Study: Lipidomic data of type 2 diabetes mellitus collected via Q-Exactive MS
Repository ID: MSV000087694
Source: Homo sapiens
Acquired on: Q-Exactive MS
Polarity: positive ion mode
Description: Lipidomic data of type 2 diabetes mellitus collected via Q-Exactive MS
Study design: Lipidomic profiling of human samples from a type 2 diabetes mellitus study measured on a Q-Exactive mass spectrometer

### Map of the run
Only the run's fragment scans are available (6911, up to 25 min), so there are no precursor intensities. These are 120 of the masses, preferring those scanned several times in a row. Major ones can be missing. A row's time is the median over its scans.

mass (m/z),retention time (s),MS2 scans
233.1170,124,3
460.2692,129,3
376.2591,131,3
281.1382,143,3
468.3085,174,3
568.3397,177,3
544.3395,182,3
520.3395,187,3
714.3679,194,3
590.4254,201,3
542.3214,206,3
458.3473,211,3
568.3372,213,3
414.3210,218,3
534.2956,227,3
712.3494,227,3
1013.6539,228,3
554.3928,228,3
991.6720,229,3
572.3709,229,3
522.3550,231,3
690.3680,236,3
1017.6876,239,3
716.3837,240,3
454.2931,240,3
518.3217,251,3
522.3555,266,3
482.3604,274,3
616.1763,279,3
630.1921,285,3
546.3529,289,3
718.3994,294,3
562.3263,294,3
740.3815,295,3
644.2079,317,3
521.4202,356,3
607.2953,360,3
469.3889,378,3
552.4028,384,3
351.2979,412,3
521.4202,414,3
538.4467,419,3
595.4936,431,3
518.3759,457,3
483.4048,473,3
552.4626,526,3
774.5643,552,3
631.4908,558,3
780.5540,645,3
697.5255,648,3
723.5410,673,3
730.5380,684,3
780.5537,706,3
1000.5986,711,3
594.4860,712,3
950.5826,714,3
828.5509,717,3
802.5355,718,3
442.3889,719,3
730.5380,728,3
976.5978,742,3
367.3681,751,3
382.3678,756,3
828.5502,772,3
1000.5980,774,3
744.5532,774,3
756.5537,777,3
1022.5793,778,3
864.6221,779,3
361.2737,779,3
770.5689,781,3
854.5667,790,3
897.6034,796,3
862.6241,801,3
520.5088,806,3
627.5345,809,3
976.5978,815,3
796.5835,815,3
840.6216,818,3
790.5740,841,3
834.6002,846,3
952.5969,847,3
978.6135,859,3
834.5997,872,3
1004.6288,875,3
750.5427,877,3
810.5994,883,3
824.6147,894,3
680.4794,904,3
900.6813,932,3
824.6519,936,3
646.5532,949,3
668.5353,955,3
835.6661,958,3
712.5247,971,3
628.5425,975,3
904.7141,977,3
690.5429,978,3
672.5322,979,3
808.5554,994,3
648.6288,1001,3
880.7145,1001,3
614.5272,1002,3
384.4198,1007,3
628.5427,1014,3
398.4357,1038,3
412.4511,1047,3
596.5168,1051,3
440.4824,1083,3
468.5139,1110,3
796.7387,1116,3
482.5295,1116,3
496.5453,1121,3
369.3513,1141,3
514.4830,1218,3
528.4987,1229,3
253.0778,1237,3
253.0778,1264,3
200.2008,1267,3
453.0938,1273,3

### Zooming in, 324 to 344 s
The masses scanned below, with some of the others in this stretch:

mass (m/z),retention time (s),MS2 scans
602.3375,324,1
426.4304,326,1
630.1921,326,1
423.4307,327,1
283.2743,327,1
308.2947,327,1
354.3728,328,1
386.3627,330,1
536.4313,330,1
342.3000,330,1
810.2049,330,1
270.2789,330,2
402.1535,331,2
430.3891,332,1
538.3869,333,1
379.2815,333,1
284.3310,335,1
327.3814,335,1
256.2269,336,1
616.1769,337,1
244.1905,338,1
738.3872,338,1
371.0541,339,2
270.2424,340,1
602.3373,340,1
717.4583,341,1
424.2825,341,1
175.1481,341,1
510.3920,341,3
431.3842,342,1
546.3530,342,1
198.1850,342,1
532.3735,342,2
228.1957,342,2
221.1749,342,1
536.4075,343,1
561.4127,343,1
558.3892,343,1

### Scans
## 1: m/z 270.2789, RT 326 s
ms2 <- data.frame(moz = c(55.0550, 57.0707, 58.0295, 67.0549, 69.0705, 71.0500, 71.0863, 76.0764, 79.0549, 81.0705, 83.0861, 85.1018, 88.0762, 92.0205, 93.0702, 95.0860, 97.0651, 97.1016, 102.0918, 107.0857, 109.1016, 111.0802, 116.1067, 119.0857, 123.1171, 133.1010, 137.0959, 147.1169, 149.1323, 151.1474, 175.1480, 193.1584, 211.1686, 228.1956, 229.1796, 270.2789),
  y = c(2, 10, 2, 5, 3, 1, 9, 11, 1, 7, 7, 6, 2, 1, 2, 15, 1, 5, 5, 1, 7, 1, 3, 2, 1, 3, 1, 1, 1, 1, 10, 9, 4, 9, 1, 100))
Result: Ion formula C17H36NO+; adduct and structure open. A better scan would help confirm this.

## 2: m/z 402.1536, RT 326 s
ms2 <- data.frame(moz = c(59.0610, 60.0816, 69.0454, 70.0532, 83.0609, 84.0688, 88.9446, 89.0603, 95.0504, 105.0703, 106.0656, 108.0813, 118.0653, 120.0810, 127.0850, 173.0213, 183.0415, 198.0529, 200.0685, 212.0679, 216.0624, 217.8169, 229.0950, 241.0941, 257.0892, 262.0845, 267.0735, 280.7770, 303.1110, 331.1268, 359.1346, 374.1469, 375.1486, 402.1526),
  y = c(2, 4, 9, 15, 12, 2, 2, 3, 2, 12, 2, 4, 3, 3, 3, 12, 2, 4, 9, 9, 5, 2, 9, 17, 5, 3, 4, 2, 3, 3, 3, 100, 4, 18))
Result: Ranked ion formulas (unconfirmed): C15H22ClN9NaO+ 0.33. Small ions: 105.0703 C8H9+, 83.0609 C4H7N2+, 69.0454 C3H5N2+.

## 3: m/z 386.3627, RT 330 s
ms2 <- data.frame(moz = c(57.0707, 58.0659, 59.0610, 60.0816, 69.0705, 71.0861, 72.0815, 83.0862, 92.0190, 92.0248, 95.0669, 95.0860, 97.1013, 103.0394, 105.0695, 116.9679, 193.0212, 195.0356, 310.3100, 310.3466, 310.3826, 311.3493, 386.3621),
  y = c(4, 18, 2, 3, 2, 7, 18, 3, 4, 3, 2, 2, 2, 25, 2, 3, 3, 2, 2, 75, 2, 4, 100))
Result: Ion C23H48NO3+, likely [M+H]+ of C23H47NO3; structure open.

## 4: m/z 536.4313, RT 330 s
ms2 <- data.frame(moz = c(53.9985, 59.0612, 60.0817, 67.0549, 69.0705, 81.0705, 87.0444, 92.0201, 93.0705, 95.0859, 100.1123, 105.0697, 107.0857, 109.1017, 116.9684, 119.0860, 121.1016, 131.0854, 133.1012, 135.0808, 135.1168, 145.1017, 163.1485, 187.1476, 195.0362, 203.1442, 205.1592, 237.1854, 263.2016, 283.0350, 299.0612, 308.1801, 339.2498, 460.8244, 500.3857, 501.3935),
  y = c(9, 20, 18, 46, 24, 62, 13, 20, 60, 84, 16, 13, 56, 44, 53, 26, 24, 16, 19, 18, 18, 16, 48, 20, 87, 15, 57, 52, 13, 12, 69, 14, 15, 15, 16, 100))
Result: Small ions: 163.1485 C12H19+, 107.0857 C8H11+, 95.0859 C7H11+, 93.0705 C7H9+, 81.0705 C6H9+.

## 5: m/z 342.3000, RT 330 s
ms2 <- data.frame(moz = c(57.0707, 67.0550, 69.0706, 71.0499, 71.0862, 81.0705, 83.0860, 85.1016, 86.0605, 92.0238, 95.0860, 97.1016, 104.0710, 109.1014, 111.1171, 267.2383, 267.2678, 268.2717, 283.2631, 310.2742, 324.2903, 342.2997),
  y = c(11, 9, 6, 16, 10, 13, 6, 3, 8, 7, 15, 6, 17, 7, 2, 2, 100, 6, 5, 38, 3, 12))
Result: Ion formula C20H40NO3+; adduct and structure open.

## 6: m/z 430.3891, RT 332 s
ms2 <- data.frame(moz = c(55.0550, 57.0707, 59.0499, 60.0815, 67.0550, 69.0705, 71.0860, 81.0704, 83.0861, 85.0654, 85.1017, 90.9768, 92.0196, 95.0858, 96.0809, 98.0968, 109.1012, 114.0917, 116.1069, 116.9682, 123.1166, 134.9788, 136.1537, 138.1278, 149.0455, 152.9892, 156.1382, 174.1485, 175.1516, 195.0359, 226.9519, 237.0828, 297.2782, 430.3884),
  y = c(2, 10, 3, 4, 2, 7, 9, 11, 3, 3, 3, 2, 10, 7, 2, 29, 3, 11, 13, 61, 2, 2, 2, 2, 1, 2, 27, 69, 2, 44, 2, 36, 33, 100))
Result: Ion C25H52NO4+, likely [M+H]+ of C25H51NO4; structure open. Class: Fatty Acyls.
Ranked candidates for C25H51NO4 [M+H]+: 17% CCCCCCCCCCCCCCCC(=O)OC(C)CN(CC(C)O)CC(C)O (in silico); 83% not listed

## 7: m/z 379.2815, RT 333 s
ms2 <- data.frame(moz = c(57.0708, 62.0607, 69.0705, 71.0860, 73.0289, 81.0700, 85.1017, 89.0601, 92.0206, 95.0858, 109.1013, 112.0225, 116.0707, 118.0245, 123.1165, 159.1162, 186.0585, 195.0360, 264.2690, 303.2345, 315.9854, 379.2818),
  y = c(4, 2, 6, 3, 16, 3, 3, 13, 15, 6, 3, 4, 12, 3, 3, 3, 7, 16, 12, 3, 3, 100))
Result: Ion formula C21H40NaO4+; adduct and structure open. Another ion of the same compound would help confirm this.

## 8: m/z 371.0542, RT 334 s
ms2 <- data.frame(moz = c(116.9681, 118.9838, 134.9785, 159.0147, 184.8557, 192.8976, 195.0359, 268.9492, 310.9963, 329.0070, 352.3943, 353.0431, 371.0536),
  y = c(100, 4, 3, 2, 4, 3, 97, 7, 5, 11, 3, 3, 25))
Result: Reads as metal adduct ion.

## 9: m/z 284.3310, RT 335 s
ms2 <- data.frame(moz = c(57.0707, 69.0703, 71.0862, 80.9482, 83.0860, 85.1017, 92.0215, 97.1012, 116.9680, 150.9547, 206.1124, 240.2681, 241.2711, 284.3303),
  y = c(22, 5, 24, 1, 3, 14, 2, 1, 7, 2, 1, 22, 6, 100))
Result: Small ions: 85.1017 C6H13+, 83.0860 C6H11+, 71.0862 C5H11+, 69.0703 C5H9+.

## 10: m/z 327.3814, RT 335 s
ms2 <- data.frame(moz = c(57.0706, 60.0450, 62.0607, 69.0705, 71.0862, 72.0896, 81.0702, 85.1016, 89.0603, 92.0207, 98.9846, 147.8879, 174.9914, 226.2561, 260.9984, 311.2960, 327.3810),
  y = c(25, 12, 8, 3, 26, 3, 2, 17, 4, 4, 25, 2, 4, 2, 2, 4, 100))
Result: Small ions: 89.0603 C4H9O2+, 85.1016 C6H13+, 71.0862 C5H11+, 62.0607 C2H8NO+, 60.0450 C2H6NO+.

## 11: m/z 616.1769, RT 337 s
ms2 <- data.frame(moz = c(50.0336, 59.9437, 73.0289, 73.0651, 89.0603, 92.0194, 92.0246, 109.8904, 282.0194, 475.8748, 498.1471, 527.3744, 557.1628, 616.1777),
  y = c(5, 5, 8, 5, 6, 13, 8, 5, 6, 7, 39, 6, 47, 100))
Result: Small ions: 92.0246 C4H2N3+, 89.0603 C4H9O2+, 73.0651 C4H9O+, 73.0289 C3H5O2+.

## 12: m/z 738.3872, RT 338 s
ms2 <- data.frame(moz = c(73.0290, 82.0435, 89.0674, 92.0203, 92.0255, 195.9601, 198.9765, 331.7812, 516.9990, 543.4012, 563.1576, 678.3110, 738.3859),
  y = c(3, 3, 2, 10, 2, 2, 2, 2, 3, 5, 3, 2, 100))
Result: Tentative composition C42H57KN3O6+. Another ion of the same compound would help confirm this.

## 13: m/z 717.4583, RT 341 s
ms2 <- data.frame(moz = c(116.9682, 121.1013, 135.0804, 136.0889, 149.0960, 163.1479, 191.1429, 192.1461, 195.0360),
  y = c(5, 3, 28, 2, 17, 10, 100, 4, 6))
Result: [M+NH4]+ of C42H57N3O6, probably Antioxidant TH-1790, Cc1cc(C(C)(C)C)c(O)c(C)c1Cn1c(=O)n(Cc2c(C)cc(C(C)(C)C)c(O)c2C)c(=O)n(Cc2c(C)cc(C(C)(C)C)c(O)c2C)c1=O.
Ranked candidates for C42H57N3O6 [M+NH4]+: 81% Antioxidant TH-1790, Cc1cc(C(C)(C)C)c(O)c(C)c1Cn1c(=O)n(Cc2c(C)cc(C(C)(C)C)c(O)c2C)c(=O)n(Cc2c(C)cc(C(C)(C)C)c(O)c2C)c1=O; 19% not listed

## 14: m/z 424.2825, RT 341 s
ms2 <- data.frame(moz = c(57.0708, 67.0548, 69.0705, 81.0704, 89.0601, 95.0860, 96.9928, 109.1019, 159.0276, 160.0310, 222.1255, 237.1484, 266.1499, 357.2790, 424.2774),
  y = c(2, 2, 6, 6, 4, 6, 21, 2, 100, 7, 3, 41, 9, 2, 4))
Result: Small ions: 95.0860 C7H11+, 81.0704 C6H9+, 69.0705 C5H9+.

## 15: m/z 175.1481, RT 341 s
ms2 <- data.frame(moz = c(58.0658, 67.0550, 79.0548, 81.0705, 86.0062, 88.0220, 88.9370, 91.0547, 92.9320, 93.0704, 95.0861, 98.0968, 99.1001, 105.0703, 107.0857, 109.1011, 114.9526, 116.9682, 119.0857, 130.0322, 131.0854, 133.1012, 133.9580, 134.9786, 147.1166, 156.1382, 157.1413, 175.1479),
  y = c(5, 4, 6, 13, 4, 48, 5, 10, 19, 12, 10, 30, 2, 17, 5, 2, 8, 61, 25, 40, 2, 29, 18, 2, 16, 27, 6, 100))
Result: Tentative composition C13H19+. Possibly formed in the source. Some main peaks are unassigned, so the spectrum may be mixed.

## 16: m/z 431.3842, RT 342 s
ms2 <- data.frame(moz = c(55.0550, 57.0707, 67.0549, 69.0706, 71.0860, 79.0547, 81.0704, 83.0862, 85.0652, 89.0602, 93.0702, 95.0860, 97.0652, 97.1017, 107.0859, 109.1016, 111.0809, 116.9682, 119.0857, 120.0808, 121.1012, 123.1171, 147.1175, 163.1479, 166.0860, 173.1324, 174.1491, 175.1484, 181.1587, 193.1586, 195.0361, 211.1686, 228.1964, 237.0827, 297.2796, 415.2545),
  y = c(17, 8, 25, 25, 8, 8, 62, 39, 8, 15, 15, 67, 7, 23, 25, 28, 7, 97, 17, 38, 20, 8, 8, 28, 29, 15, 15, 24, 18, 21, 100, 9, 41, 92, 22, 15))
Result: Small ions: 120.0808 C8H10N+, 109.1016 C8H13+, 95.0860 C7H11+, 83.0862 C6H11+, 81.0704 C6H9+.

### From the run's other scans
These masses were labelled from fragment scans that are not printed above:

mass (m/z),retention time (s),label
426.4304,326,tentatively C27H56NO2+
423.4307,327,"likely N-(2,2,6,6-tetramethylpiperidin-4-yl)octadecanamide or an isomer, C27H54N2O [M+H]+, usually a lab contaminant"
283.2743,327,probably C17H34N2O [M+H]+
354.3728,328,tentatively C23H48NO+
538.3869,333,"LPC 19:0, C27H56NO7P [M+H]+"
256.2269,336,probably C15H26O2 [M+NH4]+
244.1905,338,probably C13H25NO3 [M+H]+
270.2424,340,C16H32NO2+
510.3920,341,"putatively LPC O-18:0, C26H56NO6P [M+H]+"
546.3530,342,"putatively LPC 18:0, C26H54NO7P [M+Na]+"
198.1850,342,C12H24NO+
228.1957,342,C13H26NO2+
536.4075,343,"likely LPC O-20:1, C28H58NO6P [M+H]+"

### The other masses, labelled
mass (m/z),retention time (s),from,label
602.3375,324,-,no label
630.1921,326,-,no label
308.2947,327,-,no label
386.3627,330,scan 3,probably C23H47NO3 [M+H]+
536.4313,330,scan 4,no label
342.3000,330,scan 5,C20H40NO3+
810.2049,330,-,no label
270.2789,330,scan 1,probably C17H36NO+
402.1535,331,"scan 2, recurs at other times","no label (perhaps background, or a peak's tail)"
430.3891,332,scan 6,probably C25H51NO4 [M+H]+
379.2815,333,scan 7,probably C21H40NaO4+
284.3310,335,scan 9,no label
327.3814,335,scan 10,no label
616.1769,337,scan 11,no label
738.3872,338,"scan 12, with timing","probably [M+K]+ of the molecule that gives 717.4583 (likely Antioxidant TH-1790), usually a lab contaminant"
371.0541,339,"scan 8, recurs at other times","probably a metal adduct ion (perhaps background, or a peak's tail)"
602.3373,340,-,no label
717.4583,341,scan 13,"likely Antioxidant TH-1790, C42H57N3O6 [M+NH4]+, usually a lab contaminant"
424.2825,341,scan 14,no label
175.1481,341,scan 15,tentatively C13H19+ (the spectrum may be mixed)
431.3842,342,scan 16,no label
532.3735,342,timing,probably [M+Na]+ of the molecule that gives 510.3920 (putatively LPC O-18:0)
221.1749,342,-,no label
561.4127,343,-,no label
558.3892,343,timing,probably [M+Na]+ of the molecule that gives 536.4075 (likely LPC O-20:1)

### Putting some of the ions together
- At 341 s, 2 masses probably come from one molecule, likely Antioxidant TH-1790 (C42H57N3O6), usually a lab contaminant: 717.4583 [M+NH4]+ and 738.3872 [M+K]+.
- At 341 s, 2 masses probably come from one molecule, putatively LPC O-18:0 (C26H56NO6P): 510.3920 [M+H]+ and 532.3735 [M+Na]+.
- At 343 s, 2 masses probably come from one molecule, likely LPC O-20:1 (C28H58NO6P): 536.4075 [M+H]+ and 558.3892 [M+Na]+.